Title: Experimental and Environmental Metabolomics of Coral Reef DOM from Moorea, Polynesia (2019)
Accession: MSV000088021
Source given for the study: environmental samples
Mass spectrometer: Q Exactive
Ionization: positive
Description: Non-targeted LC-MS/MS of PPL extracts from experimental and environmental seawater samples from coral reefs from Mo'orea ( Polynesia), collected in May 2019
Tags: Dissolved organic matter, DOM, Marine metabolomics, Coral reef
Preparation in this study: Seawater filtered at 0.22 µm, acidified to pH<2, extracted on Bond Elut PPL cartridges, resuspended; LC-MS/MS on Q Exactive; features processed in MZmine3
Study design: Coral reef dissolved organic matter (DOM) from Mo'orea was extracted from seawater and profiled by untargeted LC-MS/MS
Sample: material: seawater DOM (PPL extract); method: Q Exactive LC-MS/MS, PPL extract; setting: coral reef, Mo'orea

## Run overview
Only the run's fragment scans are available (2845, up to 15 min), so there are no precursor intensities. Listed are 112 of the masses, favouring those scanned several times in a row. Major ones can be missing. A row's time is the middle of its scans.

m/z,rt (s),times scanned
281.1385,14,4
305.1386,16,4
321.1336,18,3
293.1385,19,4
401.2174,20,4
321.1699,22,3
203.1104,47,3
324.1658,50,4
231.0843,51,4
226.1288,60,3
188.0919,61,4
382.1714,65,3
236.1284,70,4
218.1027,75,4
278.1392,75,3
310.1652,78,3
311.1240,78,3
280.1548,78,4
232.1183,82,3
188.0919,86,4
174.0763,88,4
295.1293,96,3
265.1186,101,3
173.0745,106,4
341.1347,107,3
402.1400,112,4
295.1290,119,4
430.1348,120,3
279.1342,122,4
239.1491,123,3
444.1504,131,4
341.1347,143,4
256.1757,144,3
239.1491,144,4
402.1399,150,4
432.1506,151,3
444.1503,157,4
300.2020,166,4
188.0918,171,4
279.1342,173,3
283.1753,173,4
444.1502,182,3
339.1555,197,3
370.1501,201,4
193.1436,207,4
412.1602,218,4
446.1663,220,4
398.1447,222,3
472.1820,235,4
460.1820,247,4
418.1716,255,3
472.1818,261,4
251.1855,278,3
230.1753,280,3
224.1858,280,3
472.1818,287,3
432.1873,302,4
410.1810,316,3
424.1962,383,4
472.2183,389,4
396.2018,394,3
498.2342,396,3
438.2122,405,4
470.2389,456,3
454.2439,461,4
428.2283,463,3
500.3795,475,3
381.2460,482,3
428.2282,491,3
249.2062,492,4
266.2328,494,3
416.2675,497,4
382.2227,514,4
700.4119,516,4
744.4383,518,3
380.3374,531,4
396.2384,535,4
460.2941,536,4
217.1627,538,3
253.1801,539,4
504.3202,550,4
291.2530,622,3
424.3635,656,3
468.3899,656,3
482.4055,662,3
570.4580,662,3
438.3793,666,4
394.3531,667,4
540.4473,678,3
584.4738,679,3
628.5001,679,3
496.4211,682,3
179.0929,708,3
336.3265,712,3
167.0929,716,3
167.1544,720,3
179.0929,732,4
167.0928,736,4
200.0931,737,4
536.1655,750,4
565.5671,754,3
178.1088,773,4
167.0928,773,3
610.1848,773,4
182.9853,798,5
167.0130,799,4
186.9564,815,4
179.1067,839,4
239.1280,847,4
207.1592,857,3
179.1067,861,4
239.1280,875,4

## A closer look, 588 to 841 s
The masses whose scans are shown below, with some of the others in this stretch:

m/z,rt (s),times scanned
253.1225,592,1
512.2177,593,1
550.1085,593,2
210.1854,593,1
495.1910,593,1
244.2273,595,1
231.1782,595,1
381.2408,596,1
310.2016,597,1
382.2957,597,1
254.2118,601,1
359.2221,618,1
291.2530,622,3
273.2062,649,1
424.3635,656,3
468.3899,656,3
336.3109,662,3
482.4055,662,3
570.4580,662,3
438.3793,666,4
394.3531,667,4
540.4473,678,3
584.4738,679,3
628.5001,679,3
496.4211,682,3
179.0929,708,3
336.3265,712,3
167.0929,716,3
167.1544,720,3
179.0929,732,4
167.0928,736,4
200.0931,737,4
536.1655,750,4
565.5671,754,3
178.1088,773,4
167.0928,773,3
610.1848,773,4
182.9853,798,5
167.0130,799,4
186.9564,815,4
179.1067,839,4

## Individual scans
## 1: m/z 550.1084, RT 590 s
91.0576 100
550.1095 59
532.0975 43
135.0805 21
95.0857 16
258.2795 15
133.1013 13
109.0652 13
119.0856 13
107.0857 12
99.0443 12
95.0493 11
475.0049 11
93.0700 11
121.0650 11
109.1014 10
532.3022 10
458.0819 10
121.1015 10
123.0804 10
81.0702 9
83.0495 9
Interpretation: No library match. Formula candidates: C17H28NO17S+ 0.64. Under C17H28NO17S+: peaks explained: 532.0975 C17H26NO16S+, 458.0819 C11H24NO16S+, 135.0805 C9H11O+, 133.1013 C10H13+, 123.0804 C8H11O+, 121.1015 C9H13+, 121.0650 C8H9O+, 119.0856 C9H11+, 109.1014 C8H13+, 109.0652 C7H9O+, 107.0857 C8H11+, 99.0443 C5H7O2+, 95.0857 C7H11+, 95.0493 C6H7O+, 93.0700 C7H9+, 91.0576 C4H11S+, 83.0495 C5H7O+, 81.0702 C6H9+. Neutral losses: H2O to 532.0975.

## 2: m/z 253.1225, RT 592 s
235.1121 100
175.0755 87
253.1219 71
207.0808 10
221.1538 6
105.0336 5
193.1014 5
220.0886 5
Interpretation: Ion C17H17O2+, likely [M+H]+ of C17H16O2; structure open.
Fragment ions: 105.0336 = C7H5O+; 175.0755 = C11H11O2+ (loss of C6H6); 193.1014 = C15H13+ (loss of C2H4O2); 207.0808 = C15H11O+ (loss of C2H6O); 235.1121 = C17H15O+ (loss of H2O); 253.1219 = precursor

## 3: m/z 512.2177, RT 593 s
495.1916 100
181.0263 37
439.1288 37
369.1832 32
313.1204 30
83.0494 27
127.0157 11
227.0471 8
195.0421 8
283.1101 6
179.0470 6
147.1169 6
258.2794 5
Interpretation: Precursor ion composition C21H40NO9P2+; no structure assigned.
Fragment ions: 83.0494 = C5H7O+; 127.0157 = C2H8O4P+; 147.1169 = C11H15+; 179.0470 = C6H12O4P+; 181.0263 = C5H10O5P+; 195.0421 = C6H12O5P+; 227.0471 = C10H12O4P+; 258.2794 = C16H36NO+; 283.1101 = C14H20O4P+; 313.1204 = C15H22O5P+; 369.1832 = C19H30O5P+; 439.1288 = C17H29O9P2+ (loss of C4H11N); 495.1916 = C21H37O9P2+ (loss of NH3)

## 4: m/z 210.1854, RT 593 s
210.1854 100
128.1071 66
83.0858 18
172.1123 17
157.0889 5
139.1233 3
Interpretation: Ion C13H24NO+, likely [M+H]+ of C13H23NO; structure open.
Fragment ions: 83.0858 = C6H11+; 128.1071 = C7H14NO+ (loss of C6H10); 210.1854 = precursor

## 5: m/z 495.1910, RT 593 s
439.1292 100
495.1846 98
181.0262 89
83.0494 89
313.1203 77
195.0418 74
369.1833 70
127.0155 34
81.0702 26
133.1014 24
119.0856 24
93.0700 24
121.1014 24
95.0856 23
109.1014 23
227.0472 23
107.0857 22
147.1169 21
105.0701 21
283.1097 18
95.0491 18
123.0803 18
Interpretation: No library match. Formula candidates: C21H37O9P2+ 0.85. The first would be C21H36O9P2 as [M+H]+. Under C21H37O9P2+: fragment formulas: 439.1292 C17H29O9P2+, 369.1833 C19H30O5P+, 313.1203 C15H22O5P+, 283.1097 C14H20O4P+, 227.0472 C10H12O4P+, 195.0418 C6H12O5P+, 181.0262 C5H10O5P+, 147.1169 C11H15+, 133.1014 C10H13+, 127.0155 C2H8O4P+, 123.0803 C8H11O+, 121.1014 C9H13+, 119.0856 C9H11+, 109.1014 C8H13+, 107.0857 C8H11+, 105.0701 C8H9+, 95.0856 C7H11+, 95.0491 C6H7O+, 93.0700 C7H9+, 83.0494 C5H7O+, 81.0702 C6H9+. Neutral losses: C4H8 to 439.1292.

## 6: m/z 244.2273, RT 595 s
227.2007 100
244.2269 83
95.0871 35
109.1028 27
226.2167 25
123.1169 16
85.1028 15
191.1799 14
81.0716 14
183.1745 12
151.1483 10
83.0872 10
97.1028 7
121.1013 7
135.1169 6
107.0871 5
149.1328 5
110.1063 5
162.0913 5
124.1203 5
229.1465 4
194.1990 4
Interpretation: A weak lead: NAE 12:0, C14H29NO2, [M+H]+. A better scan would help confirm this.
Fragment ions: 121.1013 = C9H13+; 123.1169 = C9H15+; 149.1328 = C11H17+; 151.1483 = C11H19+; 183.1745 = C12H23O+ (loss of C2H7NO); 191.1799 = C14H23+ (loss of 2 H2O + NH3); 226.2167 = C14H28NO+ (loss of H2O); 227.2007 = C14H27O2+ (loss of NH3); 244.2269 = precursor

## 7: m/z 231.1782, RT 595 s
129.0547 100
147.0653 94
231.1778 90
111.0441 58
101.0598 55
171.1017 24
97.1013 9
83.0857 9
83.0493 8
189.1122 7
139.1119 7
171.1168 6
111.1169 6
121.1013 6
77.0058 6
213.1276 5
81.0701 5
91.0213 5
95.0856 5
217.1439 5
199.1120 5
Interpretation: Ion formula probably C13H27OS+. A better scan would help confirm this. Some main peaks are unassigned, so the spectrum may be mixed.

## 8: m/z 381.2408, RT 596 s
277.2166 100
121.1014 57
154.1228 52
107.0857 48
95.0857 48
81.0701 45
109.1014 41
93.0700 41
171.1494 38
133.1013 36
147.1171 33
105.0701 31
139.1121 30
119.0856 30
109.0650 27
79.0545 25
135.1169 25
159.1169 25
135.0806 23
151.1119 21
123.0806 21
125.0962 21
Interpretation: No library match. No confident formula. By mass alone: 171.1494 C9H19N2O+, 159.1169 C12H15+, 154.1228 C9H16NO+, 151.1119 C10H15O+, 147.1171 C11H15+, 139.1121 C9H15O+, 135.1169 C10H15+, 135.0806 C9H11O+, 133.1013 C10H13+, 125.0962 C8H13O+, 123.0806 C8H11O+, 121.1014 C9H13+, 119.0856 C9H11+, 109.1014 C8H13+, 109.0650 C7H9O+, 107.0857 C8H11+, 105.0701 C8H9+, 95.0857 C7H11+, 93.0700 C7H9+, 81.0701 C6H9+, 79.0545 C6H7+.

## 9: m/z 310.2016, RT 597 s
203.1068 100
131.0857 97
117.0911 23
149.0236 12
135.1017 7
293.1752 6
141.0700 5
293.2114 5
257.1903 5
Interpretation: Ion C17H28NO4+, likely [M+NH4]+ of C17H24O4; structure open.
Fragment ions: 117.0911 = C6H13O2+; 131.0857 = C10H11+; 135.1017 = C6H15O3+; 141.0700 = C11H9+; 149.0236 = C8H5O3+; 293.1752 = C17H25O4+ (loss of NH3)

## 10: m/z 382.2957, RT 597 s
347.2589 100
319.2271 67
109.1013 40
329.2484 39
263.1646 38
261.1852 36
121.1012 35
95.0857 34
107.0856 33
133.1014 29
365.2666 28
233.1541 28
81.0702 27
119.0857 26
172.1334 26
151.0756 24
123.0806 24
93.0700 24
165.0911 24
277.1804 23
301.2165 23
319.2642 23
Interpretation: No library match. Formula candidates: C22H40NO4+ 0.84. Under C22H40NO4+: assigned product ions: 347.2589 C22H35O3+, 329.2484 C22H33O2+, 319.2642 C21H35O2+, 319.2271 C20H31O3+, 301.2165 C20H29O2+, 172.1334 C9H18NO2+, 165.0911 C10H13O2+, 151.0756 C9H11O2+, 133.1014 C10H13+, 123.0806 C8H11O+, 121.1012 C9H13+, 119.0857 C9H11+, 109.1013 C8H13+, 107.0856 C8H11+, 95.0857 C7H11+, 93.0700 C7H9+, 81.0702 C6H9+. Neutral losses: H2O + NH3 to 347.2589.

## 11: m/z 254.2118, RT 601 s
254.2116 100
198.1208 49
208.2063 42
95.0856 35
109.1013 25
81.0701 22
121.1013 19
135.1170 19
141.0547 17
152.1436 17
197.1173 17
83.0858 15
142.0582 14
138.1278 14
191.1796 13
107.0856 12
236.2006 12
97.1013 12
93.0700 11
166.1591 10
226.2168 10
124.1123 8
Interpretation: Ion formula C15H28NO2+; adduct and structure open.
Fragment ions: 81.0701 = C6H9+; 83.0858 = C6H11+; 93.0700 = C7H9+; 95.0856 = C7H11+; 97.1013 = C7H13+; 107.0856 = C8H11+; 109.1013 = C8H13+; 121.1013 = C9H13+; 124.1123 = C8H14N+; 135.1170 = C10H15+; 138.1278 = C9H16N+; 152.1436 = C10H18N+; 166.1591 = C11H20N+ (loss of C4H8O2); 191.1796 = C14H23+ (loss of CH5NO2); 208.2063 = C14H26N+ (loss of CH2O2); 226.2168 = C14H28NO+ (loss of CO); 236.2006 = C15H26NO+ (loss of H2O); 254.2116 = precursor

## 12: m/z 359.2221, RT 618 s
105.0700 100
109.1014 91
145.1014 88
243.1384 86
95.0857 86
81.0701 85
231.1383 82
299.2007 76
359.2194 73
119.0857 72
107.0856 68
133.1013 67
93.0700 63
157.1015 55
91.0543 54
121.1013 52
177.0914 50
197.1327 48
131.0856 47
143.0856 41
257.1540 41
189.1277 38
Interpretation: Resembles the [M+H-H2O]+ spectrum of FA 20:5;O (m/z 301.2162); the precursor differs by +C2H2O2. Ion formula C22H31O4+. The scaffold is a hypothesis.
Fragment ions: 81.0701 = C6H9+; 91.0543 = C7H7+; 93.0700 = C7H9+; 95.0857 = C7H11+; 105.0700 = C8H9+; 107.0856 = C8H11+; 109.1014 = C8H13+; 119.0857 = C9H11+; 121.1013 = C9H13+; 131.0856 = C10H11+; 133.1013 = C10H13+; 143.0856 = C11H11+; 145.1014 = C11H13+; 157.1015 = C12H13+; 177.0914 = C11H13O2+; 231.1383 = C15H19O2+; 243.1384 = C16H19O2+; 257.1540 = C17H21O2+; 299.2007 = C20H27O2+ (loss of C2H4O2); 359.2194 = precursor

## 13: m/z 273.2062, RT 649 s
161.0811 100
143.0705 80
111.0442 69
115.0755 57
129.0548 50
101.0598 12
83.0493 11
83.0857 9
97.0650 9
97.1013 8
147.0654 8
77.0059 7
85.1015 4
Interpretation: Level 3: related to the [M+H]+ ion of dibutyladipate, CCCCOC(=O)CCCCC(=O)OCCCC, with +CH2 (+14.0157 Da). Formula C15H28O4, [M+H]+. The scaffold is a hypothesis.
Fragment ions: 83.0493 = C5H7O+; 97.0650 = C6H9O+; 101.0598 = C5H9O2+; 111.0442 = C6H7O2+; 115.0755 = C6H11O2+; 129.0548 = C6H9O3+; 143.0705 = C7H11O3+; 147.0654 = C6H11O4+; 161.0811 = C7H13O4+

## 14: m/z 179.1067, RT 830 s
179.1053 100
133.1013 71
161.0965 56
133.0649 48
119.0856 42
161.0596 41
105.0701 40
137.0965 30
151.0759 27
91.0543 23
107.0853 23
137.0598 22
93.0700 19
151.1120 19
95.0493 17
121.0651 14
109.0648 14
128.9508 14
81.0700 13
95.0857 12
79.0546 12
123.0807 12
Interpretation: C11H14O2, [M+H]+: 5-phenylvaleric acid or an isomer (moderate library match). O=C(O)CCCCc1ccccc1 Ambiguous: C=CCc1cc(OC)c(O)cc1C fits too. (Fatty Acyls).
Fragment ions: 79.0546 = C6H7+; 81.0700 = C6H9+ (loss of C5H6O2); 91.0543 = C7H7+ (loss of C4H8O2); 93.0700 = C7H9+ (loss of C4H6O2); 95.0493 = C6H7O+ (loss of C5H8O); 95.0857 = C7H11+ (loss of C4H4O2); 105.0701 = C8H9+ (loss of C3H6O2); 109.0648 = C7H9O+ (loss of C4H6O); 119.0856 = C9H11+ (loss of C2H4O2); 121.0651 = C8H9O+ (loss of C3H6O); 123.0807 = C8H11O+ (loss of C3H4O); 133.0649 = C9H9O+ (loss of C2H6O); 133.1013 = C10H13+ (loss of CH2O2); 137.0598 = C8H9O2+ (loss of C3H6); 137.0965 = C9H13O+ (loss of C2H2O); 151.0759 = C9H11O2+ (loss of C2H4); 151.1120 = C10H15O+ (loss of CO); 161.0965 = C11H13O+ (loss of H2O); 179.1053 = precursor

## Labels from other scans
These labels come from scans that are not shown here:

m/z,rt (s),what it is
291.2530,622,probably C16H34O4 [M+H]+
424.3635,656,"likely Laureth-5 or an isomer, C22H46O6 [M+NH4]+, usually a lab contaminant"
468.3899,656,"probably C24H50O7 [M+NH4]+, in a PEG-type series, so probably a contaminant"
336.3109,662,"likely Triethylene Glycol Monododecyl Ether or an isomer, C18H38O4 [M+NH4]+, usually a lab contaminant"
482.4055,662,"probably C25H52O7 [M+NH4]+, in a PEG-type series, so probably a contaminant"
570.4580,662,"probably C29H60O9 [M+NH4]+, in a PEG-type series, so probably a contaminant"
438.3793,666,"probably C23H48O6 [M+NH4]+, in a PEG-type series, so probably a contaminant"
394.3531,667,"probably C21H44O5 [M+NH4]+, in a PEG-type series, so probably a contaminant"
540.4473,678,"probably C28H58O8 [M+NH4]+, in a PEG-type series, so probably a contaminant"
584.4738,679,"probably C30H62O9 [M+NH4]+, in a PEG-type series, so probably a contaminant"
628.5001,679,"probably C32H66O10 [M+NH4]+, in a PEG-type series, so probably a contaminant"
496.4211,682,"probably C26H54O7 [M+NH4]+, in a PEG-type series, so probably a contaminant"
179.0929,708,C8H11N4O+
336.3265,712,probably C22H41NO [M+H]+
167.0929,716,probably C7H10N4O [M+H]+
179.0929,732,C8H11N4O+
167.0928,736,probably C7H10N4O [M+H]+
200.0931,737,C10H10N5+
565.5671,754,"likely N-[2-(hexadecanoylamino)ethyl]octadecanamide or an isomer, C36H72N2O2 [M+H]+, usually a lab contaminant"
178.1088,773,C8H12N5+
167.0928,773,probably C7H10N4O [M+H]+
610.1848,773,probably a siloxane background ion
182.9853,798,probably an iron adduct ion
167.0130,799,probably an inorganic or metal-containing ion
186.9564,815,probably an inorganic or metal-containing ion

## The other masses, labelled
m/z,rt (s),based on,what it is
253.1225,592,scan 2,probably C17H16O2 [M+H]+
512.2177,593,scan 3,C21H40NO9P2+
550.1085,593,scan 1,unlabelled
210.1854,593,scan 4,probably C13H23NO [M+H]+
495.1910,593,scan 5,unlabelled
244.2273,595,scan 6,"tentatively NAE 12:0, C14H29NO2 [M+H]+"
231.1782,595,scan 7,tentatively C13H27OS+ (the spectrum may be mixed)
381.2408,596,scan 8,unlabelled
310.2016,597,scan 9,probably C17H24O4 [M+NH4]+
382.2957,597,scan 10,unlabelled
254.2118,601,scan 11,C15H28NO2+
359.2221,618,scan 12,C22H31O4+
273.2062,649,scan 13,probably C15H28O4 [M+H]+
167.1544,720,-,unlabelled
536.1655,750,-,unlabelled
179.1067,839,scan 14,"tentatively 5-phenylvaleric acid or an isomer, C11H14O2 [M+H]+"